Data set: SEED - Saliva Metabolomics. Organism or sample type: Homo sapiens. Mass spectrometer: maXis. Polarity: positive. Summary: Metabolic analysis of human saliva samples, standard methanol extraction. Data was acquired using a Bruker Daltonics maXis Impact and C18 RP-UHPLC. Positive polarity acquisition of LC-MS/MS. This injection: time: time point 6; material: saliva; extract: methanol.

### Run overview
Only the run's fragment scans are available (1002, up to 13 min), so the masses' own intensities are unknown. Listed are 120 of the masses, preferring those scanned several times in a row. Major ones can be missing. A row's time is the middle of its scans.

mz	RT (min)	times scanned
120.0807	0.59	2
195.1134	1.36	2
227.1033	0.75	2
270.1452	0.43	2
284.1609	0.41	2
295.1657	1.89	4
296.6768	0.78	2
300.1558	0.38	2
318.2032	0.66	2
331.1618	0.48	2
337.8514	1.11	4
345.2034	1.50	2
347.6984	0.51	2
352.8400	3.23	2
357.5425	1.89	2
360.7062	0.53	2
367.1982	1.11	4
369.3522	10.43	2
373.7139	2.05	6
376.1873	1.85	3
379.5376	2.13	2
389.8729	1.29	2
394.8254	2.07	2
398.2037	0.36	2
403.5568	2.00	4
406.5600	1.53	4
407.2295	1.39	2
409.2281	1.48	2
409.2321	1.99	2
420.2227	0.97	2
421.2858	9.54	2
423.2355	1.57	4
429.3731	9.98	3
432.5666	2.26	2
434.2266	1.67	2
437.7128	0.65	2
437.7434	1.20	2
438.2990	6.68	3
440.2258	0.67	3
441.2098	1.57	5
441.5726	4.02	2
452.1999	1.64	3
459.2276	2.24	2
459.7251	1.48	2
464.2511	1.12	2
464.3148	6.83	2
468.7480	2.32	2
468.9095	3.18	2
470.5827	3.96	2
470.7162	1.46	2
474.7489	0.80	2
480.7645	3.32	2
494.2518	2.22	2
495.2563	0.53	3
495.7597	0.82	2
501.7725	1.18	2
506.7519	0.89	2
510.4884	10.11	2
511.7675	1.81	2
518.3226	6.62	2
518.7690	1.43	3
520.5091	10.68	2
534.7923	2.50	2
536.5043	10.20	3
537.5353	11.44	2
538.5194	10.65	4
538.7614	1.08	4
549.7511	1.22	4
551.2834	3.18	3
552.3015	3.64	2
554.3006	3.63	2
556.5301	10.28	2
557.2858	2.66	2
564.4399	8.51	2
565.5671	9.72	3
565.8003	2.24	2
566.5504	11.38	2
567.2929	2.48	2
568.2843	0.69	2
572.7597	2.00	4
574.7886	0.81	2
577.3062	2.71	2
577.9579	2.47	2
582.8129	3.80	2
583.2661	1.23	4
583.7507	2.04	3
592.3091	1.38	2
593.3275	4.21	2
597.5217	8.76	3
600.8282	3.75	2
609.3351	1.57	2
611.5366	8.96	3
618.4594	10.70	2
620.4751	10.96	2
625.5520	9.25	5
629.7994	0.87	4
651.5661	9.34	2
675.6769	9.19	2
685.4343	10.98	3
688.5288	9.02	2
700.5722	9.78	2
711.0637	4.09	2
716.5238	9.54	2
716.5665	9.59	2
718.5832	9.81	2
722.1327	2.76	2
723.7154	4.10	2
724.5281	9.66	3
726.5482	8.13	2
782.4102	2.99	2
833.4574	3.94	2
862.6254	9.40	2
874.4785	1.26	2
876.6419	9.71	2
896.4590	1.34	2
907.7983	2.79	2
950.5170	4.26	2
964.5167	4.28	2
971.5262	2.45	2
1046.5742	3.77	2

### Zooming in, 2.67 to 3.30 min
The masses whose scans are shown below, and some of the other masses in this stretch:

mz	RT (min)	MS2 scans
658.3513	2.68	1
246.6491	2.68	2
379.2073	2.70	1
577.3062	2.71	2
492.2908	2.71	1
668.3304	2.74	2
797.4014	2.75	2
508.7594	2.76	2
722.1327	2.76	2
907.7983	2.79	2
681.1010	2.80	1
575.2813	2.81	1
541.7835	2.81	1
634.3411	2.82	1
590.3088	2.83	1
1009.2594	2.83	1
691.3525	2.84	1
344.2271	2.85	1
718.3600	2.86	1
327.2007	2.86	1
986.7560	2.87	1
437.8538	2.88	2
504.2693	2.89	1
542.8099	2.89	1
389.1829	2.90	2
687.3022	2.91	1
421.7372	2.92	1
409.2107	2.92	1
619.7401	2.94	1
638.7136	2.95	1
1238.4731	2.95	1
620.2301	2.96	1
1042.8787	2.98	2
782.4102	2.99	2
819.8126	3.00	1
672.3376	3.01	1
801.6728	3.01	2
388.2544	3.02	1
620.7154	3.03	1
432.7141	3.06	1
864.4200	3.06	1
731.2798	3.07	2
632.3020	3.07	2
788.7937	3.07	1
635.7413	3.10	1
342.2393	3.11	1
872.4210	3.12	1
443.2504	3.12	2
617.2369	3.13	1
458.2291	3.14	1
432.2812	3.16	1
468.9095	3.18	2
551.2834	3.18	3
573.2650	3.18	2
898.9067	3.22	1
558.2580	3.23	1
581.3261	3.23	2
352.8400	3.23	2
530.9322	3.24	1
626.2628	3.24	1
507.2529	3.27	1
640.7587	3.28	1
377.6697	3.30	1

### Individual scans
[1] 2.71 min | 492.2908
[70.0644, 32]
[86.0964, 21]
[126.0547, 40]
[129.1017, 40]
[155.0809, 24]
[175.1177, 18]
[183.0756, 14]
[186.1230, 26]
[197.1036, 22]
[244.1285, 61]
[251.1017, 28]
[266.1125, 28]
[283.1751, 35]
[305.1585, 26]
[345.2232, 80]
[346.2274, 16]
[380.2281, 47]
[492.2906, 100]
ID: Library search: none. No confident formula. Small ions: 86.0964 C5H12N+, 70.0644 C4H8N+. Commonly read as 86.0964 (leucine or isoleucine immonium), 70.0644 (proline immonium), though other structures fit.

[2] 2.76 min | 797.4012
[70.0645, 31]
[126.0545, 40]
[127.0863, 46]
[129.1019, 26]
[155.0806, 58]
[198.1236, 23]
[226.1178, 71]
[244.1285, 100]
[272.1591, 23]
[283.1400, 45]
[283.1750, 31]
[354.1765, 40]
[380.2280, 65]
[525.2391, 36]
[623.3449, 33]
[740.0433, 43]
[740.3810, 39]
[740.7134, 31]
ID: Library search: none. No confident formula. Small ions: 70.0645 C4H8N+. Commonly read as 70.0645 (proline immonium), though other structures fit.

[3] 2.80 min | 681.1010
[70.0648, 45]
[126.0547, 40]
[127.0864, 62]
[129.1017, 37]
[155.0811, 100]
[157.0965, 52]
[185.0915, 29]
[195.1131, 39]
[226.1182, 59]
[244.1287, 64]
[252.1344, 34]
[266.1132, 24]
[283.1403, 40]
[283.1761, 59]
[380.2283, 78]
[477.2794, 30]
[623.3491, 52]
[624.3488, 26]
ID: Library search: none. No confident formula. Small ions: 70.0648 C4H8N+. Commonly read as 70.0648 (proline immonium), though other structures fit.

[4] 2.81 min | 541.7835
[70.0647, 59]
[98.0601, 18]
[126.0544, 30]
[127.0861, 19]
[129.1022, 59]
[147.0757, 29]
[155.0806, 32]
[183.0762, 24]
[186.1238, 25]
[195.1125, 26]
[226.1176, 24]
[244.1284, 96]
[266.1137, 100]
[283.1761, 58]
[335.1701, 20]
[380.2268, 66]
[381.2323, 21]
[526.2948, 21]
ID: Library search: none. No confident formula. Small ions: 147.0757 C5H11N2O3+, 70.0647 C4H8N+. Commonly read as 70.0647 (proline immonium), though other structures fit.

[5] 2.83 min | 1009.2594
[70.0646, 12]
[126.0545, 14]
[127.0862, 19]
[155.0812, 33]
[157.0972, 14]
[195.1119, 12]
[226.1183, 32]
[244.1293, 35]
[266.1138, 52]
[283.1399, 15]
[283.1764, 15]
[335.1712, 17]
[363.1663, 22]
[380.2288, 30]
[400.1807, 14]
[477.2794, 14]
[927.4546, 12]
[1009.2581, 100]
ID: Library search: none. No confident formula. Small ions: 70.0646 C4H8N+. Commonly read as 70.0646 (proline immonium), though other structures fit.

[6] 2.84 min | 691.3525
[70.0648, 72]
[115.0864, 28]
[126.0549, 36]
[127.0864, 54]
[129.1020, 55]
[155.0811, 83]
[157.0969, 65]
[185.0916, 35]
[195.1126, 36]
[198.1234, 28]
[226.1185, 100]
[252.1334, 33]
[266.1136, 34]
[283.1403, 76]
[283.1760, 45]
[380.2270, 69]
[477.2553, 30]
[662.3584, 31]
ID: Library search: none. No confident formula. Small ions: 115.0864 C5H11N2O+, 70.0648 C4H8N+. Commonly read as 70.0648 (proline immonium), though other structures fit.

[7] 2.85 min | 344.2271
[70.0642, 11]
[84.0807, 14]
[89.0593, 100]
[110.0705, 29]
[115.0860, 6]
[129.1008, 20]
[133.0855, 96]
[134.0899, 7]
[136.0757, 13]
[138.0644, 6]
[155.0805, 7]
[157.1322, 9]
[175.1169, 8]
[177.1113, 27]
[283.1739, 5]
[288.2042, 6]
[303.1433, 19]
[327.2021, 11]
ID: [M+NH4]+ of C14H30O8, probably heptaethylene glycol, OCCOCCOCCOCCOCCOCCOCCO. This scan alone may not settle the call. Estimated probability 0.74.
Candidates for C14H30O8 [M+NH4]+, with the chance of each:
  heptaethylene glycol, OCCOCCOCCOCCOCCOCCOCCO, p=0.74
  something else, p=0.26
Fragment ions:
  327.2021 C14H31O8+ loss of NH3
  283.1739 C12H27O7+ (piece *OCCOCCOCCOCCOCCOCCO)
  133.0855 C6H13O3+ (piece *CCOCCOCCO)
  89.0593 C4H9O2+ (piece *CCOCCO)

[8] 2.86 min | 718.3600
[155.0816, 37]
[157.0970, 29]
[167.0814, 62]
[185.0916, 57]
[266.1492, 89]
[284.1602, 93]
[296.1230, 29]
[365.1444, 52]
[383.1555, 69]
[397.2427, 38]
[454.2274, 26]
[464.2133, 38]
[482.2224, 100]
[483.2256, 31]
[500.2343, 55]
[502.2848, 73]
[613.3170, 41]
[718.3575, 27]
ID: Likely formula C30H51N7O13 ([M+H]+, ion C30H52N7O13+). Estimated probability 0.72.
Fragment ions:
  718.3575 C30H52N7O13+ precursor
  284.1602 C13H22N3O4+
  266.1492 C13H20N3O3+
  185.0916 C8H13N2O3+
  167.0814 C8H11N2O2+
  157.0970 C7H13N2O2+

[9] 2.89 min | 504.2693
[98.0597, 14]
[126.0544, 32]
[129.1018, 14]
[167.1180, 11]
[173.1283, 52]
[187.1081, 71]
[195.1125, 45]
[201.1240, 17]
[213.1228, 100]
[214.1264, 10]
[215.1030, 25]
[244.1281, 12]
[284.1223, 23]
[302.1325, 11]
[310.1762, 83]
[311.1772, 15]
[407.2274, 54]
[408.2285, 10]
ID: Likely formula C21H37N5O9 ([M+H]+, ion C21H38N5O9+). This scan alone may not settle the call. Estimated probability 0.80.
Fragment ions:
  310.1762 C15H24N3O4+
  215.1030 C9H15N2O4+
  213.1228 C10H17N2O3+
  201.1240 C9H17N2O3+
  195.1125 C10H15N2O2+
  187.1081 C8H15N2O3+
  173.1283 C8H17N2O2+
  167.1180 C9H15N2O+
  126.0544 C6H8NO2+
  98.0597 C5H8NO+

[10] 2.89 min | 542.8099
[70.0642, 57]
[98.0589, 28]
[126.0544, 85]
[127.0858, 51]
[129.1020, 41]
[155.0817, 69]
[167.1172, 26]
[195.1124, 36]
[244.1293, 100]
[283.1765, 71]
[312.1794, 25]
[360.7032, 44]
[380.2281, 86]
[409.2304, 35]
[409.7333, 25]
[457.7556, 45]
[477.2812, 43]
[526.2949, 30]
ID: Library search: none. No confident formula.

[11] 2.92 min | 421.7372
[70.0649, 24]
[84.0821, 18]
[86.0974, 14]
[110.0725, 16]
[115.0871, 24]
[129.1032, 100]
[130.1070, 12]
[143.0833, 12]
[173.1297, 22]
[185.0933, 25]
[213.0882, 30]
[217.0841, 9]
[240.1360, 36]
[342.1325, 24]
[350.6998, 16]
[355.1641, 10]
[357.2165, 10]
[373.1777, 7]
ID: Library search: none. No confident formula. Small ions: 115.0871 C5H11N2O+, 86.0974 C5H12N+, 70.0649 C4H8N+. Commonly read as 70.0649 (proline immonium), though other structures fit.

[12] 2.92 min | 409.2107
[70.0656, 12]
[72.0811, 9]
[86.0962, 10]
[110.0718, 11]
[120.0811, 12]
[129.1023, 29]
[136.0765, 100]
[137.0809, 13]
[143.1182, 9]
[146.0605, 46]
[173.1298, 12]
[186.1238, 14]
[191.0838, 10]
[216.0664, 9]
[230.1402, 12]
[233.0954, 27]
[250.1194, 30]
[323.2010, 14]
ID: Likely formula C19H28N4O6 ([M+H]+, ion C19H29N4O6+). This scan alone may not settle the call. Estimated probability 0.72.
Fragment ions:
  250.1194 C12H16N3O3+
  233.0954 C17H13O+
  230.1402 C11H20NO4+
  216.0664 C12H10NO3+
  186.1238 C8H16N3O2+
  146.0605 C9H8NO+
  143.1182 C7H15N2O+
  136.0765 C8H10NO+
  120.0811 C8H10N+
  110.0718 C5H8N3+
  86.0962 C5H12N+
  72.0811 C4H10N+
  70.0656 C4H8N+

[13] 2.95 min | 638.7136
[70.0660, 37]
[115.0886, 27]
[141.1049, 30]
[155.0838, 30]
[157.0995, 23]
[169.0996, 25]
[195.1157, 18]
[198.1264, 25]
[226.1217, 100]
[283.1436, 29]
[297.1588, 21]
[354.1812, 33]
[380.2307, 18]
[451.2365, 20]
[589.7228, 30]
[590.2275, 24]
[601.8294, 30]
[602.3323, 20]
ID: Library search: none. No confident formula. Small ions: 70.0660 C4H8N+. Commonly read as 70.0660 (proline immonium), though other structures fit.

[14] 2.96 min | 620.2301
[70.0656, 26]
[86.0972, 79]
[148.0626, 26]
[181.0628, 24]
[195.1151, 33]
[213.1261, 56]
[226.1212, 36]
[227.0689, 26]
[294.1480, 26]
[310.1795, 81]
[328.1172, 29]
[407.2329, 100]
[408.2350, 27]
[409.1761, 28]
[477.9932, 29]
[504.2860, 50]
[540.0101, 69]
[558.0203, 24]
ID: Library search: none. No confident formula. Small ions: 86.0972 C5H12N+, 70.0656 C4H8N+. Commonly read as 86.0972 (leucine or isoleucine immonium), 70.0656 (proline immonium), though other structures fit.

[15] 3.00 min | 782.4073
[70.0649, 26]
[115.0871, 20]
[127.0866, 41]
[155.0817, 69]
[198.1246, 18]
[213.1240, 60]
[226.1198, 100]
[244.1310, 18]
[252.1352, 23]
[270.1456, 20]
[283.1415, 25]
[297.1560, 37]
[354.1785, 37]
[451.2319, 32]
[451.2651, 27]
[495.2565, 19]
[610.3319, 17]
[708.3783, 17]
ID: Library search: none. No confident formula. Small ions: 115.0871 C5H11N2O+, 70.0649 C4H8N+. Commonly read as 70.0649 (proline immonium), though other structures fit.

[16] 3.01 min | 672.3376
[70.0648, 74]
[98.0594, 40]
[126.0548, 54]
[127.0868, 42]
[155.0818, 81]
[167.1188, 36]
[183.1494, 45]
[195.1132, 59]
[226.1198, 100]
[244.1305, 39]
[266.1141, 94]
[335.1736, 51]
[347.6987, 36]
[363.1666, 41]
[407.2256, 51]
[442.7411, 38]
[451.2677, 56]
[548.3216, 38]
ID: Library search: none. No confident formula. Small ions: 167.1188 C9H15N2O+, 127.0868 C6H11N2O+, 70.0648 C4H8N+. Commonly read as 70.0648 (proline immonium), though other structures fit.

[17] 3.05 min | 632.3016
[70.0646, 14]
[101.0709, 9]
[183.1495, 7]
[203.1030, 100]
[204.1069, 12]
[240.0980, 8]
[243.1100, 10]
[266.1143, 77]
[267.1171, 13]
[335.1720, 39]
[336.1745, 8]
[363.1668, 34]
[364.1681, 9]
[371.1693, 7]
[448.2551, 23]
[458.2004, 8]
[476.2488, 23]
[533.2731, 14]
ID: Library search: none. No confident formula. Small ions: 101.0709 C4H9N2O+, 70.0646 C4H8N+.

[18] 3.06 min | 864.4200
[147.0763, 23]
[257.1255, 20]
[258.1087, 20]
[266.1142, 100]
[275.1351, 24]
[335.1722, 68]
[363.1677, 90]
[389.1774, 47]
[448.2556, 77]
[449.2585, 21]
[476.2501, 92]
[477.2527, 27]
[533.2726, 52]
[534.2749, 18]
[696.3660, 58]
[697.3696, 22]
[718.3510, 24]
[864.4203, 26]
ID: Tentative composition C37H58N11O13+. Estimated probability 0.58.
Candidates for C37H57N11O13 [M+H]+, with the chance of each:
  CCC(C)C(NC(=O)C1CCCN1C(=O)C1CCCN1C(=O)CNC(=O)C1CCC(=O)N1)C(=O)NCC(=O)NCC(=O)NC(CCC(N)=O)C(=O)NC(CCC(N)=O)C(=O)O (in silico), p=0.07
  CC(C)CC(NC(=O)C1CCCN1C(=O)C1CCCN1C(=O)CNC(=O)C1CCC(=O)N1)C(=O)NCC(=O)NCC(=O)NC(CCC(N)=O)C(=O)NC(CCC(N)=O)C(=O)O (in silico), p=0.03
  something else, p=0.90
Fragment ions:
  864.4203 C37H58N11O13+ precursor
  275.1351 C10H19N4O5+
  147.0763 C5H11N2O3+

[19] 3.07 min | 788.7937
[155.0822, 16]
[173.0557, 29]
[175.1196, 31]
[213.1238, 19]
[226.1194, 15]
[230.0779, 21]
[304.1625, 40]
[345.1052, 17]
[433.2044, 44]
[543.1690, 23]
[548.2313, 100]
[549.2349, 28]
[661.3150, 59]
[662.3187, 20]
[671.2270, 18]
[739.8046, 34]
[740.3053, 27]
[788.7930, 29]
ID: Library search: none. No confident formula. Small ions: 173.0557 C6H9N2O4+.

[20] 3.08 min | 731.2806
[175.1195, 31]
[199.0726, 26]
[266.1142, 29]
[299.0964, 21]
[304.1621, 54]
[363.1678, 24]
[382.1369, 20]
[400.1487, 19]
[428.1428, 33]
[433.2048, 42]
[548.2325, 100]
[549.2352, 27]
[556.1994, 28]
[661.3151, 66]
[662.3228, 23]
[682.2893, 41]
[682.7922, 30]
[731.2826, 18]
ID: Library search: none. No confident formula.

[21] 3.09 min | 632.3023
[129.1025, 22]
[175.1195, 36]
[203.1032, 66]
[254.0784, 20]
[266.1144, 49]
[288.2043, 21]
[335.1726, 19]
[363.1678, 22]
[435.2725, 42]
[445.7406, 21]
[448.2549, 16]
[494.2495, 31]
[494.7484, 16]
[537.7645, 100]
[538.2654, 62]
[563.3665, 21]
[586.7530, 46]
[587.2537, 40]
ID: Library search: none. No confident formula.

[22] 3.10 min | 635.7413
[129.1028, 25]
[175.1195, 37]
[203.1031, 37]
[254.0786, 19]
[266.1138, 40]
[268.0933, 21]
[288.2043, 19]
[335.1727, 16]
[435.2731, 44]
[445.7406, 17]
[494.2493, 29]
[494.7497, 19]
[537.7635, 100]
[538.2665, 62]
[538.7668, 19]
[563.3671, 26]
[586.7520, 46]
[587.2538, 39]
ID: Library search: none. No confident formula. Losses from the precursor: H3PO4 to 537.7635.

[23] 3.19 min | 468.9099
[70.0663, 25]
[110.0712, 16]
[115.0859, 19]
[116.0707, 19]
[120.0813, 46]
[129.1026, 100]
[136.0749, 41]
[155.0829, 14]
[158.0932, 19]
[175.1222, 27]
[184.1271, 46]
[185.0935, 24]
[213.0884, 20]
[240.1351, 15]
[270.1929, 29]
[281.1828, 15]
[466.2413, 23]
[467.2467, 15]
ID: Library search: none. No confident formula. Small ions: 120.0813 C8H10N+, 116.0707 C5H10NO2+, 115.0859 C5H11N2O+, 110.0712 C5H8N3+. Commonly read as 120.0813 (phenylalanine immonium), 110.0712 (histidine immonium), though other structures fit.

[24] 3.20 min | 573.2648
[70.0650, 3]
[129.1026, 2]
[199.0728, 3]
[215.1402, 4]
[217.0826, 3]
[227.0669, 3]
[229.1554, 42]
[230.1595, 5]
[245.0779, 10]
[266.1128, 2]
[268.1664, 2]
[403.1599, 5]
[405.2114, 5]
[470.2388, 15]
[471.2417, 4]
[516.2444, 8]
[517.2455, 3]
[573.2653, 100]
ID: Likely formula C25H38N6O8 ([M+Na]+, ion C25H38N6NaO8+). Estimated probability 0.91. Class: Polypeptides. This scan alone may not settle the call.
Fragment ions:
  573.2653 C25H38N6NaO8+ precursor
  70.0650 C4H8N+

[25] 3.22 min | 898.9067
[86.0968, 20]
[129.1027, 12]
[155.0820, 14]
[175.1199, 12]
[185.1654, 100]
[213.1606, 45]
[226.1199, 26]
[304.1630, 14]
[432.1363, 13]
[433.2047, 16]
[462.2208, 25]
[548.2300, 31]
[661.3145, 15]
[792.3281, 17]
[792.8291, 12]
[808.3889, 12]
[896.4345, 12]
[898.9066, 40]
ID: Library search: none. No confident formula. Small ions: 86.0968 C5H12N+. Commonly read as 86.0968 (leucine or isoleucine immonium), though other structures fit.

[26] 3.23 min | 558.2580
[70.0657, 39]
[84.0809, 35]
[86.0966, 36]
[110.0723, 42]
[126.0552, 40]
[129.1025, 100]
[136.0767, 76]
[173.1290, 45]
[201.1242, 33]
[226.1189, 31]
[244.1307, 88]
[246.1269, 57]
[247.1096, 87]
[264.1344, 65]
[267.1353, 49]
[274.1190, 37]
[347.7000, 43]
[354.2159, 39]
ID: Likely formula C27H35N5O8 ([M+H]+, ion C27H36N5O8+). Estimated probability 0.86. Class: Polypeptides. This scan alone may not settle the call.
Candidates for C27H35N5O8 [M+H]+, with the chance of each:
  CC(O)C(NC(=O)C(Cc1ccc(O)cc1)NC(=O)C(N)CCC(N)=O)C(=O)NC(Cc1ccccc1)C(=O)O (in silico), p=0.17
  something else, p=0.83
Fragment ions:
  274.1190 C14H16N3O3+
  267.1353 C13H19N2O4+
  264.1344 C13H18N3O3+
  247.1096 C16H13N3+•
  246.1269 C18H16N+
  226.1189 C10H16N3O3+
  201.1242 C9H17N2O3+
  173.1290 C8H17N2O2+
  136.0767 C8H10NO+
  126.0552 C6H8NO2+
  86.0966 C5H12N+
  84.0809 C5H10N+
  70.0657 C4H8N+

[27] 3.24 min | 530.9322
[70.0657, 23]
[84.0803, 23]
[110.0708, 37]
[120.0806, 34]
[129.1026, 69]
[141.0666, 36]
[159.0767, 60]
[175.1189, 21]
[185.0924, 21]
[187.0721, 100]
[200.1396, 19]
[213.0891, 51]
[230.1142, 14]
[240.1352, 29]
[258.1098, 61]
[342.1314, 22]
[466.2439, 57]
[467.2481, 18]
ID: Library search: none. No confident formula. Small ions: 159.0767 C6H11N2O3+, 120.0806 C8H10N+, 110.0708 C5H8N3+, 84.0803 C5H10N+, 70.0657 C4H8N+. Commonly read as 120.0806 (phenylalanine immonium), 110.0708 (histidine immonium), 84.0803 (lysine or pipecolate immonium), though other structures fit.

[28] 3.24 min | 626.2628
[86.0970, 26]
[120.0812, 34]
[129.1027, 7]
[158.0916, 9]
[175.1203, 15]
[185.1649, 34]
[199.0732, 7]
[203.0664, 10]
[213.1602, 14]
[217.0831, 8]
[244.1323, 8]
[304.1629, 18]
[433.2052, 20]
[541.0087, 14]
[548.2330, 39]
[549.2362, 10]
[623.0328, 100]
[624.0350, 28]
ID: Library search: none. No confident formula. Small ions: 120.0812 C8H10N+, 86.0970 C5H12N+. Commonly read as 120.0812 (phenylalanine immonium), 86.0970 (leucine or isoleucine immonium), though other structures fit.

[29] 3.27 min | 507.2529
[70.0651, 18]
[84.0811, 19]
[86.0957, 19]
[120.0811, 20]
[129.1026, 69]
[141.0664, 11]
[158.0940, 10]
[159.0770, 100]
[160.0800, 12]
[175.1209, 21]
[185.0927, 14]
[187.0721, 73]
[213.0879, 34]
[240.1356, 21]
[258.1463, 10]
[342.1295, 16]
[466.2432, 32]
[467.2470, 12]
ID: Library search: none. Ranked ion formulas (unconfirmed): C26H39N2O6S+, score 0.21. Small ions: 120.0811 C8H10N+, 86.0957 C5H12N+, 84.0811 C5H10N+, 70.0651 C4H8N+. Commonly read as 120.0811 (phenylalanine immonium), 86.0957 (leucine or isoleucine immonium), 84.0811 (lysine or pipecolate immonium), though other structures fit.

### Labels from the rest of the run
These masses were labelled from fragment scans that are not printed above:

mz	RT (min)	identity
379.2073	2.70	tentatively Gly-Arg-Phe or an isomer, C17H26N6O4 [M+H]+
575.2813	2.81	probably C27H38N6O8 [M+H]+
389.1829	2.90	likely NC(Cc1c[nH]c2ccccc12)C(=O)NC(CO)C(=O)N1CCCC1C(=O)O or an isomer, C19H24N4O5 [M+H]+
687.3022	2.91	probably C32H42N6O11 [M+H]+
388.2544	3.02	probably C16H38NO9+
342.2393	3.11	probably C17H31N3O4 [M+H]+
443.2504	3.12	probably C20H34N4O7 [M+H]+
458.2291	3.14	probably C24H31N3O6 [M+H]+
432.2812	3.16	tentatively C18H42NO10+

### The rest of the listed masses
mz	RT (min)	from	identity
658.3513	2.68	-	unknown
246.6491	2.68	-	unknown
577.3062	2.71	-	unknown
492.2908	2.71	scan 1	unknown
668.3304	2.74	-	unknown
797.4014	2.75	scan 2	unknown
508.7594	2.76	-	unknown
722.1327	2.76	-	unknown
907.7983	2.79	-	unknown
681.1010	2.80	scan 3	unknown
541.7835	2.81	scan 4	unknown
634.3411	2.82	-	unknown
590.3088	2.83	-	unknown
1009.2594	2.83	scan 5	unknown
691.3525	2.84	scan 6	unknown
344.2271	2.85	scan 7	likely heptaethylene glycol, C14H30O8 [M+NH4]+, usually a lab contaminant
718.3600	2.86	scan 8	probably C30H51N7O13 [M+H]+
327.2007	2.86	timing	probably [M+H]+ of the molecule that gives 344.2271 (likely heptaethylene glycol), usually a lab contaminant
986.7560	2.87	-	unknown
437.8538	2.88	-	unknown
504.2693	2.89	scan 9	probably C21H37N5O9 [M+H]+
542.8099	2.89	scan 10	unknown
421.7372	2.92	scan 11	unknown
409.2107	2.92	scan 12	probably C19H28N4O6 [M+H]+
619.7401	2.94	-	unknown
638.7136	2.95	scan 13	unknown
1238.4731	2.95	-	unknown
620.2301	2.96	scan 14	unknown
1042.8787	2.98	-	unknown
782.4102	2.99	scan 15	unknown
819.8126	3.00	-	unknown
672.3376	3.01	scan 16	unknown
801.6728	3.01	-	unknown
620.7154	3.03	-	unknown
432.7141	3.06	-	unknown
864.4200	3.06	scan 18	tentatively C37H58N11O13+
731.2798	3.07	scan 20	unknown
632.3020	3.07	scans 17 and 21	unknown
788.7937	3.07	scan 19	unknown
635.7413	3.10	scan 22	unknown
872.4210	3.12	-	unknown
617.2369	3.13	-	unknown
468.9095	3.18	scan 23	unknown
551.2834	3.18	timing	probably [M+H]+ of the molecule that gives 573.2650 (C25H38N6O8)
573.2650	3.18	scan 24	probably C25H38N6O8 [M+Na]+
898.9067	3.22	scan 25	unknown
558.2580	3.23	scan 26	probably C27H35N5O8 [M+H]+
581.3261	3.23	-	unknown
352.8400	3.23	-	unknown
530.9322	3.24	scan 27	unknown
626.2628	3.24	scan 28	unknown
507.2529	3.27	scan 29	unknown
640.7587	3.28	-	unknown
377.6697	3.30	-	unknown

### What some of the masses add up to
- At 2.85 min, 2 masses probably come from one molecule, likely heptaethylene glycol (C14H30O8), usually a lab contaminant: 344.2271 [M+NH4]+ and 327.2007 [M+H]+.
- At 3.18 min, 2 masses probably come from one molecule, C25H38N6O8: 573.2650 [M+Na]+ and 551.2834 [M+H]+.